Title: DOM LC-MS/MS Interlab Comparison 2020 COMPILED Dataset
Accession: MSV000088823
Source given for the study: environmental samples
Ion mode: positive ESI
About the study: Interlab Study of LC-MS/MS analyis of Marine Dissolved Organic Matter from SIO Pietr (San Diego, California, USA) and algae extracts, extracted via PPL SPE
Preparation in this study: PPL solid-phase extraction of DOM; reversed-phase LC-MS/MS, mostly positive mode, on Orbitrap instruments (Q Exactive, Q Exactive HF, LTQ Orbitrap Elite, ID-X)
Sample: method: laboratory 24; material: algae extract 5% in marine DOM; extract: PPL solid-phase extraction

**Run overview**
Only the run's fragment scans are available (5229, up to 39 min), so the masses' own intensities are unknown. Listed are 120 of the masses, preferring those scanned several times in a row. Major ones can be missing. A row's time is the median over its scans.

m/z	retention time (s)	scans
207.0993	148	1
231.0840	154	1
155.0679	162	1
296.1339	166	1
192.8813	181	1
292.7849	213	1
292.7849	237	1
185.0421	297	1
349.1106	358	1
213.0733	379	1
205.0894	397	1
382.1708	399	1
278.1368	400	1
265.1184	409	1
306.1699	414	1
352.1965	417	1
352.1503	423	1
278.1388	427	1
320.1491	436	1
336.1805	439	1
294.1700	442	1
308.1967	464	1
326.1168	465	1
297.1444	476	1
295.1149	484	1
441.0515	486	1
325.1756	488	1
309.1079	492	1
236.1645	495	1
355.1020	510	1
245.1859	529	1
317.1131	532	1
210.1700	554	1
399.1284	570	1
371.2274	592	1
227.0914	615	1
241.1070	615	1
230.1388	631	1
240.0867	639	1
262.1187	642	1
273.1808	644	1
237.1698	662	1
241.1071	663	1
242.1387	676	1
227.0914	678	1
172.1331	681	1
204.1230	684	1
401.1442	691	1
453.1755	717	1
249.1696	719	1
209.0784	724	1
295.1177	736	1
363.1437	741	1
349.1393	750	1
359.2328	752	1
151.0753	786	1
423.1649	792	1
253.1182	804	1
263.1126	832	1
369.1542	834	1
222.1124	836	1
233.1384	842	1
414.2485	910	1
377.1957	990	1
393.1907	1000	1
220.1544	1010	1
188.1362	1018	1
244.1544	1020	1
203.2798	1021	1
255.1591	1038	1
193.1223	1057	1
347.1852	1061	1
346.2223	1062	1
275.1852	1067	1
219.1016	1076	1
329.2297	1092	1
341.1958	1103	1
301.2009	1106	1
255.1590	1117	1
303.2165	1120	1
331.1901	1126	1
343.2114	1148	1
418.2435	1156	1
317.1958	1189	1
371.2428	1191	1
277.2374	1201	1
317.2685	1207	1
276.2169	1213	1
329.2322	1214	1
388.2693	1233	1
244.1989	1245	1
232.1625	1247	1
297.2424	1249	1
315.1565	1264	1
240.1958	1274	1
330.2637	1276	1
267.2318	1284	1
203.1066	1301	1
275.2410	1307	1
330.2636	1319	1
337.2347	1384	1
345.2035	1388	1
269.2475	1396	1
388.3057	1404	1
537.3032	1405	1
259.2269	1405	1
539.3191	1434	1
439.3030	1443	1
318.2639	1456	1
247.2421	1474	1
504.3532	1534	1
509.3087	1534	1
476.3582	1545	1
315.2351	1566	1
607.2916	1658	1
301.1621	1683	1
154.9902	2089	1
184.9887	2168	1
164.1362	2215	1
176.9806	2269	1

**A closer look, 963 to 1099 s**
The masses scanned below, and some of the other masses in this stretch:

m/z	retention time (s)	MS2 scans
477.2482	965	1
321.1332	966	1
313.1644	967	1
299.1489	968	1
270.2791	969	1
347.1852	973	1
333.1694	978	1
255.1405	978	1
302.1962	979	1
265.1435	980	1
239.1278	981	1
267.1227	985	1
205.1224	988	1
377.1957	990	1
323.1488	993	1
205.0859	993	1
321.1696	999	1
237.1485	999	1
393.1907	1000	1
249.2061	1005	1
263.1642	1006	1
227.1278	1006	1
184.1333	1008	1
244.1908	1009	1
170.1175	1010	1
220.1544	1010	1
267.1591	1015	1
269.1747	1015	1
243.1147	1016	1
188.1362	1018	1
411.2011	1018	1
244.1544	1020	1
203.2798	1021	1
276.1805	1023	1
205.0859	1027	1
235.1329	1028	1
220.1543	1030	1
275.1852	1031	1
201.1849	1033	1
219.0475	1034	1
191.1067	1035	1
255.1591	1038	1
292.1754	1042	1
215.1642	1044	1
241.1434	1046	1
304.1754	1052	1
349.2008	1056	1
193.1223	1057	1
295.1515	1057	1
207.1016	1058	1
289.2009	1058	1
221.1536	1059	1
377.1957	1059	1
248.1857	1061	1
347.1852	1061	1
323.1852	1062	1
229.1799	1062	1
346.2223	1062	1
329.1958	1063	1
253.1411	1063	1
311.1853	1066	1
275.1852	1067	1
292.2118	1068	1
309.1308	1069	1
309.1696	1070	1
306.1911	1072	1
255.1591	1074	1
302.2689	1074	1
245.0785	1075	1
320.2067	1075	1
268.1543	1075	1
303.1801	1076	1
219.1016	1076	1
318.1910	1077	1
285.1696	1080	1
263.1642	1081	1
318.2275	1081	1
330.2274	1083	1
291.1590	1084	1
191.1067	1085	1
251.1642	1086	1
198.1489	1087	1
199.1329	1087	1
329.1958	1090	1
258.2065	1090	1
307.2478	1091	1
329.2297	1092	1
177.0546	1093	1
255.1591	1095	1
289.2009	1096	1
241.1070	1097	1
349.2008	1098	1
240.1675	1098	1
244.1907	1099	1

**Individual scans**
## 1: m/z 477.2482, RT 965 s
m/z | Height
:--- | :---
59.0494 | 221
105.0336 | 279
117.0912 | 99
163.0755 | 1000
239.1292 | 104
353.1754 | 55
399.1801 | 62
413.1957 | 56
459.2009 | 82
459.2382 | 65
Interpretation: Ion formula C26H37O8+; adduct and structure open.
Fragment ions:
  459.2382 C26H35O7+ (H2O lost)
  413.1957 C24H29O6+
  399.1801 C23H27O6+
  163.0755 C10H11O2+
  117.0912 C6H13O2+
  105.0336 C7H5O+
  59.0494 C3H7O+

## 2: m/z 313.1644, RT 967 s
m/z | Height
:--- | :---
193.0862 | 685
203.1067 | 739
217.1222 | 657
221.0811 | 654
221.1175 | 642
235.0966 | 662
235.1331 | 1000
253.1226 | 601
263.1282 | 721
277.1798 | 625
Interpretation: C16H25O6+; most likely C16H24O6 as [M+H]+. No structure assigned.
Fragment ions:
  263.1282 C15H19O4+
  235.1331 C14H19O3+ (C2H6O3 lost)
  235.0966 C13H15O4+
  221.1175 C13H17O3+ (C3H8O3 lost)
  217.1222 C14H17O2+
  203.1067 C13H15O2+
  193.0862 C11H13O3+

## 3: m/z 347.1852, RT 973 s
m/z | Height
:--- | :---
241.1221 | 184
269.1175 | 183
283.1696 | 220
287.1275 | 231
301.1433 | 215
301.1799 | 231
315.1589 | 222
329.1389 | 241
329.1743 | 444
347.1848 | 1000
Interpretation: C20H27O5+; most likely C20H26O5 as [M+H]+. No structure assigned.
Fragment ions:
  347.1848 C20H27O5+ (precursor)
  329.1743 C20H25O4+ (H2O lost)
  315.1589 C19H23O4+ (CH4O lost)
  301.1799 C19H25O3+ (CH2O2 lost)
  301.1433 C18H21O4+ (C2H6O lost)
  287.1275 C17H19O4+ (C3H8O lost)
  283.1696 C19H23O2+ (CH2O2 + H2O lost)
  269.1175 C17H17O3+
  241.1221 C16H17O2+

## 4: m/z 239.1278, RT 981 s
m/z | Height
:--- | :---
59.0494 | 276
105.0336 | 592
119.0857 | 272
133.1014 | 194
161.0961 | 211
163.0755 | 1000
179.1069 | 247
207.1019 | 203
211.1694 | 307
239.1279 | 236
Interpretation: C13H19O4+; most likely C13H18O4 as [M+H]+. No structure assigned.
Fragment ions:
  239.1279 C13H19O4+ (precursor)
  207.1019 C12H15O3+ (CH4O lost)
  179.1069 C11H15O2+ (C2H4O2 lost)
  163.0755 C10H11O2+ (C3H8O2 lost)
  161.0961 C11H13O+ (C2H6O3 lost)
  133.1014 C10H13+
  119.0857 C9H11+
  105.0336 C7H5O+
  59.0494 C3H7O+

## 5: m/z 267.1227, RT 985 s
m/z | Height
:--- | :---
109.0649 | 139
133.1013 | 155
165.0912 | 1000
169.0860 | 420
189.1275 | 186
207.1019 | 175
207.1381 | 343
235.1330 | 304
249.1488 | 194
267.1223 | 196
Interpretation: Ion formula C14H19O5+; adduct and structure open.
Fragment ions:
  267.1223 C14H19O5+ (precursor)
  207.1019 C12H15O3+ (C2H4O2 lost)
  189.1275 C13H17O+ (CH2O4 lost)
  169.0860 C9H13O3+ (C5H6O2 lost)
  165.0912 C10H13O2+
  133.1013 C10H13+
  109.0649 C7H9O+

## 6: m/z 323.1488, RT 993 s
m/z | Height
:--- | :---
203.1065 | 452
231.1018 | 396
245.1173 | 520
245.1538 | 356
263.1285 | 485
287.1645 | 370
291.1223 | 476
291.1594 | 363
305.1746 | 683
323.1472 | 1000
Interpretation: C17H23O6+; most likely C17H22O6 as [M+H]+. No structure assigned.
Fragment ions:
  323.1472 C17H23O6+ (precursor)
  291.1223 C16H19O5+ (CH4O lost)
  263.1285 C15H19O4+ (C2H4O2 lost)
  245.1538 C16H21O2+ (CH2O4 lost)
  245.1173 C15H17O3+ (C2H6O3 lost)
  231.1018 C14H15O3+ (C3H8O3 lost)
  203.1065 C13H15O2+

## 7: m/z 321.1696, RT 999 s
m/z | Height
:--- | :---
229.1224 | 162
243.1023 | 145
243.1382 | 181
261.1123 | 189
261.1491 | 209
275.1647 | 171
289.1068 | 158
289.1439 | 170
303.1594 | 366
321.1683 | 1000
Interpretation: Tentative composition C18H25O5+. This scan alone may not settle the call.
Fragment ions:
  321.1683 C18H25O5+ (precursor)
  303.1594 C18H23O4+ (H2O lost)
  289.1439 C17H21O4+ (CH4O lost)
  275.1647 C17H23O3+ (CH2O2 lost)
  261.1491 C16H21O3+ (C2H4O2 lost)
  261.1123 C15H17O4+ (C3H8O lost)
  243.1382 C16H19O2+ (C2H6O3 lost)
  243.1023 C15H15O3+
  229.1224 C15H17O2+ (C3H8O3 lost)

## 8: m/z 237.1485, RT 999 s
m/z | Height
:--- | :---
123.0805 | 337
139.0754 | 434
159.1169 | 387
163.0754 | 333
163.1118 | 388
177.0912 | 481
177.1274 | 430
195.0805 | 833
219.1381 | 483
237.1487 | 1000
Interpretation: Ion formula C14H21O3+; adduct and structure open.
Fragment ions:
  237.1487 C14H21O3+ (precursor)
  219.1381 C14H19O2+ (H2O lost)
  177.1274 C12H17O+ (C2H4O2 lost)
  177.0912 C11H13O2+ (C3H8O lost)
  163.1118 C11H15O+ (C3H6O2 lost)
  163.0754 C10H11O2+ (C4H10O lost)
  159.1169 C12H15+ (C2H6O3 lost)
  139.0754 C8H11O2+ (C6H10O lost)
  123.0805 C8H11O+

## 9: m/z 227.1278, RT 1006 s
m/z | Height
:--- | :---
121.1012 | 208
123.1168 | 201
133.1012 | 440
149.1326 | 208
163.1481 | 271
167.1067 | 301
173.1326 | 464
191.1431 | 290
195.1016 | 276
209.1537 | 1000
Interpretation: C12H19O4+; most likely C12H18O4 as [M+H]+. No structure assigned.
Fragment ions:
  195.1016 C11H15O3+ (CH4O lost)
  167.1067 C10H15O2+ (C2H4O2 lost)
  149.1326 C11H17+ (CH2O4 lost)
  133.1012 C10H13+ (C2H6O4 lost)
  123.1168 C9H15+
  121.1012 C9H13+

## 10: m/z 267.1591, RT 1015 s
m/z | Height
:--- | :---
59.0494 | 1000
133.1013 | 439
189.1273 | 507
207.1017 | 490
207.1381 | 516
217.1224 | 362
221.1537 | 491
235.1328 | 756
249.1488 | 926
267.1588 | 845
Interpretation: Ion formula C15H23O4+; adduct and structure open. This scan alone may not settle the call.
Fragment ions:
  267.1588 C15H23O4+ (precursor)
  249.1488 C15H21O3+ (H2O lost)
  235.1328 C14H19O3+ (CH4O lost)
  221.1537 C14H21O2+ (CH2O2 lost)
  217.1224 C14H17O2+
  207.1381 C13H19O2+ (C2H4O2 lost)
  207.1017 C12H15O3+ (C3H8O lost)
  189.1273 C13H17O+ (C2H6O3 lost)
  133.1013 C10H13+
  59.0494 C3H7O+

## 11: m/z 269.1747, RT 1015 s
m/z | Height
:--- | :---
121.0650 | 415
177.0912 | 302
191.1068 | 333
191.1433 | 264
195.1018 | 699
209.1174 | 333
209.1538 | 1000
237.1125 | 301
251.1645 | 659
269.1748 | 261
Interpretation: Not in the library, but it fragments like 4-hydroxy-2,6,9,9-tetramethylcycloundeca-2,6,10-trien-1-one (CC1=CCC(C)(C)C=CC(=O)C(C)=CC(O)C1) offset by +34.0055 = +H2O2. 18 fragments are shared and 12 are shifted. Formula C15H24O4, [M+H]+. Treat the relationship as a lead only.
Fragment ions:
  269.1748 C15H25O4+ (precursor)
  251.1645 C15H23O3+ (H2O lost)
  209.1538 C13H21O2+ (C2H4O2 lost)
  209.1174 C12H17O3+ (C3H8O lost)
  195.1018 C11H15O3+ (C4H10O lost)
  191.1433 C13H19O+ (C2H6O3 lost)
  191.1068 C12H15O2+
  121.0650 C8H9O+

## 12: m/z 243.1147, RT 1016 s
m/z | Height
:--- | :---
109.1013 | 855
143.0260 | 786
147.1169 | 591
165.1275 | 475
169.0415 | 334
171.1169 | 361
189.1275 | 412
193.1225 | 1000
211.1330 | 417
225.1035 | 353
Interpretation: Ion formula C13H20ClO2+; adduct and structure open.
Fragment ions:
  225.1035 C13H18ClO+ (H2O lost)
  193.1225 C12H17O2+ (CH3Cl lost)
  189.1275 C13H17O+
  171.1169 C13H15+
  169.0415 C9H10ClO+ (C4H10O lost)
  165.1275 C11H17O+ (C2H3ClO lost)
  147.1169 C11H15+ (C2H5ClO2 lost)
  143.0260 C7H8ClO+
  109.1013 C8H13+

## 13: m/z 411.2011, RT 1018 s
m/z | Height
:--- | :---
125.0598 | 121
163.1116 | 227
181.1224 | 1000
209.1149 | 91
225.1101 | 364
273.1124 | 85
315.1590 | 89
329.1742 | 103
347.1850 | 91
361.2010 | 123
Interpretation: Tentative composition C21H31O8+. Another ion of the same compound would help confirm this.
Fragment ions:
  347.1850 C20H27O5+ (CH2O2 + H2O lost)
  329.1742 C20H25O4+
  315.1590 C19H23O4+
  181.1224 C11H17O2+
  163.1116 C11H15O+
  125.0598 C7H9O2+

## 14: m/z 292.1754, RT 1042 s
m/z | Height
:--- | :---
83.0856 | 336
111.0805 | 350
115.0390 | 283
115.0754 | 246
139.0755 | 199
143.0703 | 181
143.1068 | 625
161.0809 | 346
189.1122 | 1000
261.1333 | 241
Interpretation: C13H26NO6+; most likely C13H22O6 as [M+NH4]+. No structure assigned.
Fragment ions:
  261.1333 C12H21O6+ (CH5N lost)
  189.1122 C9H17O4+
  161.0809 C7H13O4+
  143.1068 C8H15O2+
  143.0703 C7H11O3+
  139.0755 C8H11O2+
  115.0754 C6H11O2+
  115.0390 C5H7O3+
  111.0805 C7H11O+
  83.0856 C6H11+

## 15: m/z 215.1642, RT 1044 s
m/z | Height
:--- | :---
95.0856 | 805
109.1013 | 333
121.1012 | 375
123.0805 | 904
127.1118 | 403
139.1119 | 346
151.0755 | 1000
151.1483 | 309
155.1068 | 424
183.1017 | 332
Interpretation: C12H23O3+; most likely C12H22O3 as [M+H]+. No structure assigned.
Fragment ions:
  155.1068 C9H15O2+ (C3H8O lost)
  151.1483 C11H19+ (CH2O2 + H2O lost)
  139.1119 C9H15O+ (C3H8O2 lost)
  127.1118 C8H15O+ (C4H8O2 lost)
  121.1012 C9H13+
  109.1013 C8H13+
  95.0856 C7H11+

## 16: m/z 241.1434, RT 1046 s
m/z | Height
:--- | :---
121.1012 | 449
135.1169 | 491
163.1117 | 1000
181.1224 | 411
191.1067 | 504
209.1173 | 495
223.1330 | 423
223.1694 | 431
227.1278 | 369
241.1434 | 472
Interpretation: Ion formula C13H21O4+; adduct and structure open. This scan alone may not settle the call.
Fragment ions:
  241.1434 C13H21O4+ (precursor)
  227.1278 C12H19O4+ (CH2 lost)
  223.1330 C13H19O3+ (H2O lost)
  209.1173 C12H17O3+ (CH4O lost)
  191.1067 C12H15O2+
  181.1224 C11H17O2+ (C2H4O2 lost)
  163.1117 C11H15O+ (C2H6O3 lost)
  135.1169 C10H15+
  121.1012 C9H13+

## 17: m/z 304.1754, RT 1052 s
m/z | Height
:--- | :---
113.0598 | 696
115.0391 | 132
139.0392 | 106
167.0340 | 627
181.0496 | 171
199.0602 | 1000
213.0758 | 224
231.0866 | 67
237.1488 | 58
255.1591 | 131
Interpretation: Ion formula C14H26NO6+; adduct and structure open. Likely class: Carboxylic acids and derivatives.
Fragment ions:
  231.0866 C10H15O6+ (C4H11N lost)
  167.0340 C8H7O4+
  139.0392 C7H7O3+
  115.0391 C5H7O3+
  113.0598 C6H9O2+

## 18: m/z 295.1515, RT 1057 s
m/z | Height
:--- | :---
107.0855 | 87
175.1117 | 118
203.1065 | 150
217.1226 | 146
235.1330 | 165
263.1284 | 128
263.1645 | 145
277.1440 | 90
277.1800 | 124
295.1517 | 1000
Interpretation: Ion formula C14H24NaO5+; adduct and structure open. Another ion of the same compound would help confirm this.
Fragment ions:
  295.1517 C14H24NaO5+ (precursor)
  235.1330 C14H19O3+
  217.1226 C14H17O2+
  203.1065 C13H15O2+
  175.1117 C12H15O+
  107.0855 C8H11+

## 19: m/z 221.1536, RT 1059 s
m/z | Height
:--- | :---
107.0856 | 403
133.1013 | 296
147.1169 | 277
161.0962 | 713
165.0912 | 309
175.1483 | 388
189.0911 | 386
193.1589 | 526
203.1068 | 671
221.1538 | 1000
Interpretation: C14H21O2+; most likely C14H20O2 as [M+H]+. No structure assigned.
Fragment ions:
  221.1538 C14H21O2+ (precursor)
  193.1589 C13H21O+ (CO lost)
  175.1483 C13H19+ (CH2O2 lost)
  165.0912 C10H13O2+ (C4H8 lost)
  161.0962 C11H13O+ (C3H8O lost)
  147.1169 C11H15+ (C3H6O2 lost)
  133.1013 C10H13+ (C4H8O2 lost)
  107.0856 C8H11+
Structure candidates for C14H20O2 [M+H]+, most likely first:
  2,6-Di-tert-butyl-1,4-benzoquinone, CC(C)(C)C1=CC(=O)C=C(C(C)(C)C)C1=O, p=0.07
  3,5-Di-tert-butyl-o-benzoquinone, CC(C)(C)C1=CC(=O)C(=O)C(C(C)(C)C)=C1, p=0.07
  CC(C)(C)C1=CC(=O)C(C(C)(C)C)=CC1=O, p=0.05
  other, p=0.81

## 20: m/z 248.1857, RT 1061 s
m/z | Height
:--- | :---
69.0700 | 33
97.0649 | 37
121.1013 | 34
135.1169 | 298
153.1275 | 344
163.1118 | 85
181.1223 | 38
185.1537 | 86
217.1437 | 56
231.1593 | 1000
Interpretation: C12H26NO4+; most likely C12H22O4 as [M+NH4]+. No structure assigned.
Fragment ions:
  231.1593 C12H23O4+ (NH3 lost)
  217.1437 C11H21O4+ (CH5N lost)
  185.1537 C11H21O2+ (CH5NO2 lost)
  163.1118 C11H15O+
  153.1275 C10H17O+
  135.1169 C10H15+

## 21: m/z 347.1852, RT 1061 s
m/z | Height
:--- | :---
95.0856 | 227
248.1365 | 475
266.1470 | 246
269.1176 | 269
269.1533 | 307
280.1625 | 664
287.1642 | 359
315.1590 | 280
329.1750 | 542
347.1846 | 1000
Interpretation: Ion formula C20H27O5+; adduct and structure open.
Fragment ions:
  347.1846 C20H27O5+ (precursor)
  329.1750 C20H25O4+ (H2O lost)
  315.1590 C19H23O4+ (CH4O lost)
  287.1642 C18H23O3+ (C2H4O2 lost)
  269.1533 C18H21O2+ (C2H6O3 lost)
  269.1176 C17H17O3+
  95.0856 C7H11+
Structure candidates for C20H26O5 [M+H]+, most likely first:
  gibberellin A4 methyl ester, C=C1CC23CC1CCC2C12CCC(O)C(C)(C(=O)O1)C2C3C(=O)OC, p=0.19
  other, p=0.81

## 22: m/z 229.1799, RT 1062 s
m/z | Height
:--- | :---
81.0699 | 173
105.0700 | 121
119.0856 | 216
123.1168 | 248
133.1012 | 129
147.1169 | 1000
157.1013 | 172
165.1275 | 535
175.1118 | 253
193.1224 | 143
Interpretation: C13H25O3+; most likely C13H24O3 as [M+H]+. No structure assigned.
Fragment ions:
  165.1275 C11H17O+
  147.1169 C11H15+
  133.1012 C10H13+
  123.1168 C9H15+
  119.0856 C9H11+
  105.0700 C8H9+
  81.0699 C6H9+

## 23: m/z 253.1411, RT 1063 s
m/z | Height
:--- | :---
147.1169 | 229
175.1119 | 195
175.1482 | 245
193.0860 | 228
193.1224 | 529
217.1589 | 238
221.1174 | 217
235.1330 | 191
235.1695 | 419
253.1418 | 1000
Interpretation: Ion formula C12H22NaO4+; adduct and structure open. Another ion of the same compound would help confirm this.
Fragment ions:
  253.1418 C12H22NaO4+ (precursor)
  193.1224 C12H17O2+
  175.1119 C12H15O+
  147.1169 C11H15+

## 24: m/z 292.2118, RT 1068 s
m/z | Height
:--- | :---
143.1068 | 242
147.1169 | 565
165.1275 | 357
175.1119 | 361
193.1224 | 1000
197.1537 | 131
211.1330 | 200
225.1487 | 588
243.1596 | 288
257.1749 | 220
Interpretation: C14H30NO5+; most likely C14H26O5 as [M+NH4]+. No structure assigned.
Fragment ions:
  257.1749 C14H25O4+ (H2O + NH3 lost)
  243.1596 C13H23O4+
  225.1487 C13H21O3+
  211.1330 C12H19O3+
  197.1537 C12H21O2+
  193.1224 C12H17O2+
  175.1119 C12H15O+
  165.1275 C11H17O+
  147.1169 C11H15+
  143.1068 C8H15O2+

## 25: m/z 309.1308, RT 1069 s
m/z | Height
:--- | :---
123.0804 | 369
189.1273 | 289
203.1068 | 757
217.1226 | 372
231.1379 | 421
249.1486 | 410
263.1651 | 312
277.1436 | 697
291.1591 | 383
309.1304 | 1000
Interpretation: Ion formula C14H22NaO6+; adduct and structure open. Another ion of the same compound would help confirm this.
Fragment ions:
  309.1304 C14H22NaO6+ (precursor)
  217.1226 C14H17O2+
  203.1068 C13H15O2+
  189.1273 C13H17O+
  123.0804 C8H11O+

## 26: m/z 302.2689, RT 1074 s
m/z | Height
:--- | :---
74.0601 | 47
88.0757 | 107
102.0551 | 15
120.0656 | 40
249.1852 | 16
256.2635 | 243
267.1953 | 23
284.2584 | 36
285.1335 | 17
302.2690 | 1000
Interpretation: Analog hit: a known compound | CCCCCCCCCCCCCNC(CO)C(=O)O | [M+H]+ | delta +14.0157 | +CH2. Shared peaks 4, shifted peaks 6. Formula C17H35NO3, [M+H]+. The formula is firmer than the structure.
Fragment ions:
  302.2690 C17H36NO3+ (precursor)
  284.2584 C17H34NO2+ (H2O lost)
  256.2635 C16H34NO+ (CH2O2 lost)
  120.0656 C4H10NO3+
  102.0551 C4H8NO2+
  88.0757 C4H10NO+
  74.0601 C3H8NO+

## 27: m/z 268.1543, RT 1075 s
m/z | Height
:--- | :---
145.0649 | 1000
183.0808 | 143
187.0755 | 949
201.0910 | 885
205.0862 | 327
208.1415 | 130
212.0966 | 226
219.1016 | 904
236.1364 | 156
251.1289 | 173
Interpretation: C14H22NO4+; most likely C14H18O4 as [M+NH4]+. No structure assigned.
Fragment ions:
  251.1289 C14H19O4+ (NH3 lost)
  219.1016 C13H15O3+
  205.0862 C12H13O3+
  201.0910 C13H13O2+
  187.0755 C12H11O2+
  183.0808 C13H11O+
  145.0649 C10H9O+

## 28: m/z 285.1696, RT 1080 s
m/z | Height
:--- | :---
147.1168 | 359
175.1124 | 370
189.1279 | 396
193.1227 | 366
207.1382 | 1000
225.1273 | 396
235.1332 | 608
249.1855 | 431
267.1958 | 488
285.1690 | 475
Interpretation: C15H25O5+; most likely C15H24O5 as [M+H]+. No structure assigned.
Fragment ions:
  285.1690 C15H25O5+ (precursor)
  235.1332 C14H19O3+
  207.1382 C13H19O2+ (C2H6O3 lost)
  193.1227 C12H17O2+ (C3H8O3 lost)
  189.1279 C13H17O+
  175.1124 C12H15O+
  147.1168 C11H15+

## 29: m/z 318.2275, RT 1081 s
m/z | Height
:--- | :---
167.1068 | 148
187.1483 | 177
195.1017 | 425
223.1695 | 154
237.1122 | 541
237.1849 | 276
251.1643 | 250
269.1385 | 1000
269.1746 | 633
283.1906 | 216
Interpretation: C16H32NO5+; most likely C16H28O5 as [M+NH4]+. No structure assigned. Much of the strong signal is not assigned to this ion.

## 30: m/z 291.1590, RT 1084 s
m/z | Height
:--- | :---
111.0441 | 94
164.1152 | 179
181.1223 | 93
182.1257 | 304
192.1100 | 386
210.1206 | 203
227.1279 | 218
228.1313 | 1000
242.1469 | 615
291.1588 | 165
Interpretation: Fragments with one fitting formula: 111.0441 C6H7O2+.

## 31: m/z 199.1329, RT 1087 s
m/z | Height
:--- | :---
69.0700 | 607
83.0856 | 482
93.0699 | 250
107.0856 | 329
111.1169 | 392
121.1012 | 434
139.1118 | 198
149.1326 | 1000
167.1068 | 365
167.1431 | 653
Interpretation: Ion formula C11H19O3+; adduct and structure open.
Fragment ions:
  167.1068 C10H15O2+ (CH4O lost)
  139.1118 C9H15O+ (C2H4O2 lost)
  121.1012 C9H13+ (C2H6O3 lost)
  111.1169 C8H15+ (C3H4O3 lost)
  107.0856 C8H11+ (C3H8O3 lost)
  93.0699 C7H9+
  83.0856 C6H11+
  69.0700 C5H9+

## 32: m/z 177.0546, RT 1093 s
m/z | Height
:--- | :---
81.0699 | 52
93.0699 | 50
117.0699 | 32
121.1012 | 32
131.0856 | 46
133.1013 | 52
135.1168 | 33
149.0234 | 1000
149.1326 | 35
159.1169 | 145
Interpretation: [M+H-H2O]+ of C10H10O4; best candidate, uncertain: Monoethyl phthalate, CCOC(=O)c1ccccc1C(=O)O.
Fragment ions:
  149.0234 C8H5O3+ (C2H4 lost)
  93.0699 C7H9+ (C3O3 lost)
Structure candidates for C10H10O4 [M+H-H2O]+, most likely first:
  Monoethyl phthalate, CCOC(=O)c1ccccc1C(=O)O, p=0.64
  other, p=0.36

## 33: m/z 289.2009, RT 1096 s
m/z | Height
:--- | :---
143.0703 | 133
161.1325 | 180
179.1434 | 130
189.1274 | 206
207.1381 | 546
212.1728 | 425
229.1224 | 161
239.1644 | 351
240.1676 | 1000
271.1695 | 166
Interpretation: Tentative composition C15H29O5+. The call may need more than this one scan.
Fragment ions:
  239.1644 C14H23O3+
  207.1381 C13H19O2+
  189.1274 C13H17O+
  179.1434 C12H19O+
  161.1325 C12H17+
  143.0703 C7H11O3+

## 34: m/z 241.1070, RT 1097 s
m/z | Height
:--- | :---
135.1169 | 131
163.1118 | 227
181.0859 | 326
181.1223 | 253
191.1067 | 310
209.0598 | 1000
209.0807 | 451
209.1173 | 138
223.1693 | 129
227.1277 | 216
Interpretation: C12H17O5+; most likely C12H16O5 as [M+H]+. No structure assigned.

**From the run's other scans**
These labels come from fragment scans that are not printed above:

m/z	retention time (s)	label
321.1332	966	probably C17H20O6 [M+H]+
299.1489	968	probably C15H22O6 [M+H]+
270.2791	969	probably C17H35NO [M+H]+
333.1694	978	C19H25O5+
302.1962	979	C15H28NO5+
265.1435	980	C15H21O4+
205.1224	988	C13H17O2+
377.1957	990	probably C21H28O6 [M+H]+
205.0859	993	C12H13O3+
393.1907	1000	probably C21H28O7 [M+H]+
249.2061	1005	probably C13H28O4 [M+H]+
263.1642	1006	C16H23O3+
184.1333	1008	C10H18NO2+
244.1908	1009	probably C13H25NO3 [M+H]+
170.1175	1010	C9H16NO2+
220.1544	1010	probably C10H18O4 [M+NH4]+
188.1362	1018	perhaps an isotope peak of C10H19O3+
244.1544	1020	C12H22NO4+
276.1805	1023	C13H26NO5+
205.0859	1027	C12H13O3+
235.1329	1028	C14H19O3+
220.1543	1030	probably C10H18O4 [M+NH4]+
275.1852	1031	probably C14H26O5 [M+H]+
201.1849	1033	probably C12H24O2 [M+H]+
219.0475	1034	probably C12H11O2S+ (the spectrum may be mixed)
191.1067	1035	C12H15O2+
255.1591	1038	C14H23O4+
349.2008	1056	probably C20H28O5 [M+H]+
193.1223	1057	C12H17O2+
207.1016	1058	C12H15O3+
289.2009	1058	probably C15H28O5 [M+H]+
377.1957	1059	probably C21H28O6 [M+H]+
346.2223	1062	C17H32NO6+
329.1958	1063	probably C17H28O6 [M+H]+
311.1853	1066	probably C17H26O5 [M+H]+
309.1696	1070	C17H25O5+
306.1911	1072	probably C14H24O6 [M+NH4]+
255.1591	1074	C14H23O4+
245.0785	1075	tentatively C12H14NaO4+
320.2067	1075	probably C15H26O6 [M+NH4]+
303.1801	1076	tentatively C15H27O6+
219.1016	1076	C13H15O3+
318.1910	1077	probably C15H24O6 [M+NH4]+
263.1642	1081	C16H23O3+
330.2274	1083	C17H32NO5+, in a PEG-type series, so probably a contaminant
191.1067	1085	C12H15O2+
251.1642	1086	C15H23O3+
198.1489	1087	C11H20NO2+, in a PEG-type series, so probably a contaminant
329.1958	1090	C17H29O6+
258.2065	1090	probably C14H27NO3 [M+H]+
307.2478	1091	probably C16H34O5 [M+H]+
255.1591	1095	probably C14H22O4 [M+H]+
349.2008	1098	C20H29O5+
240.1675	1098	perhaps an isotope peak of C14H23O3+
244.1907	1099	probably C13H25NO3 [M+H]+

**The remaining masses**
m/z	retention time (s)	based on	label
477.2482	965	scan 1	C26H37O8+
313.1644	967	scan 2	probably C16H24O6 [M+H]+
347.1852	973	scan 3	probably C20H26O5 [M+H]+
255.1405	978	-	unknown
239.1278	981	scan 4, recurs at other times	probably C13H18O4 [M+H]+ (perhaps background, or a peak's tail)
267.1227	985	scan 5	C14H19O5+
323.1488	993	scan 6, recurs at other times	probably C17H22O6 [M+H]+ (perhaps background, or a peak's tail)
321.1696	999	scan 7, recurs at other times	tentatively C18H25O5+ (perhaps background, or a peak's tail)
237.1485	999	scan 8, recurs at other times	C14H21O3+ (perhaps background, or a peak's tail)
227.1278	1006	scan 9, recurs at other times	probably C12H18O4 [M+H]+ (perhaps background, or a peak's tail)
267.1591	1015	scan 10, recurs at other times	probably C15H23O4+ (perhaps background, or a peak's tail)
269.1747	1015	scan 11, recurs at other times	probably C15H24O4 [M+H]+ (perhaps background, or a peak's tail)
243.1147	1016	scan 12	C13H20ClO2+
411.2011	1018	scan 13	tentatively C21H31O8+
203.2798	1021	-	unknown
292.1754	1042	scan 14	probably C13H22O6 [M+NH4]+
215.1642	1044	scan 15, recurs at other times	probably C12H22O3 [M+H]+ (perhaps background, or a peak's tail)
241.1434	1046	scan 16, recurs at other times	probably C13H21O4+ (perhaps background, or a peak's tail)
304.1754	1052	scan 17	C14H26NO6+
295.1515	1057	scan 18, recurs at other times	probably C14H24NaO5+ (perhaps background, or a peak's tail)
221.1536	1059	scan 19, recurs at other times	probably C14H20O2 [M+H]+ (perhaps background, or a peak's tail)
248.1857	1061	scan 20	probably C12H22O4 [M+NH4]+
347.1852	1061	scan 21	C20H27O5+
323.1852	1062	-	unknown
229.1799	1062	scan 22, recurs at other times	probably C13H24O3 [M+H]+ (perhaps background, or a peak's tail)
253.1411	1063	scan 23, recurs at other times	probably C12H22NaO4+ (perhaps background, or a peak's tail)
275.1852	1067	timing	probably [M+H]+ of the molecule that gives 292.2118 (C14H26O5)
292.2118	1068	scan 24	probably C14H26O5 [M+NH4]+
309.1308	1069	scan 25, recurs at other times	probably C14H22NaO6+ (perhaps background, or a peak's tail)
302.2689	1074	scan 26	probably C17H35NO3 [M+H]+
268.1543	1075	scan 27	probably C14H18O4 [M+NH4]+
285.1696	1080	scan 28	probably C15H24O5 [M+H]+
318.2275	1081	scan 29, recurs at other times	probably C16H28O5 [M+NH4]+ (the spectrum may be mixed) (perhaps background, or a peak's tail)
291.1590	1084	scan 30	unknown
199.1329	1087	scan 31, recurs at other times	C11H19O3+ (perhaps background, or a peak's tail)
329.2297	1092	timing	probably [M+Na]+ of the molecule that gives 307.2478 (C16H34O5)
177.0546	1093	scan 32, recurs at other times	tentatively Monoethyl phthalate, C10H10O4 [M+H-H2O]+, usually a lab contaminant (perhaps background, or a peak's tail)
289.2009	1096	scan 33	tentatively C15H29O5+
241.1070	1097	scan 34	probably C12H16O5 [M+H]+

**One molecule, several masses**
- At 1068 s, 2 masses probably come from one molecule, C14H26O5: 292.2118 [M+NH4]+ and 275.1852 [M+H]+.
- At 1091 s, 2 masses probably come from one molecule, C16H34O5: 307.2478 [M+H]+ and 329.2297 [M+Na]+.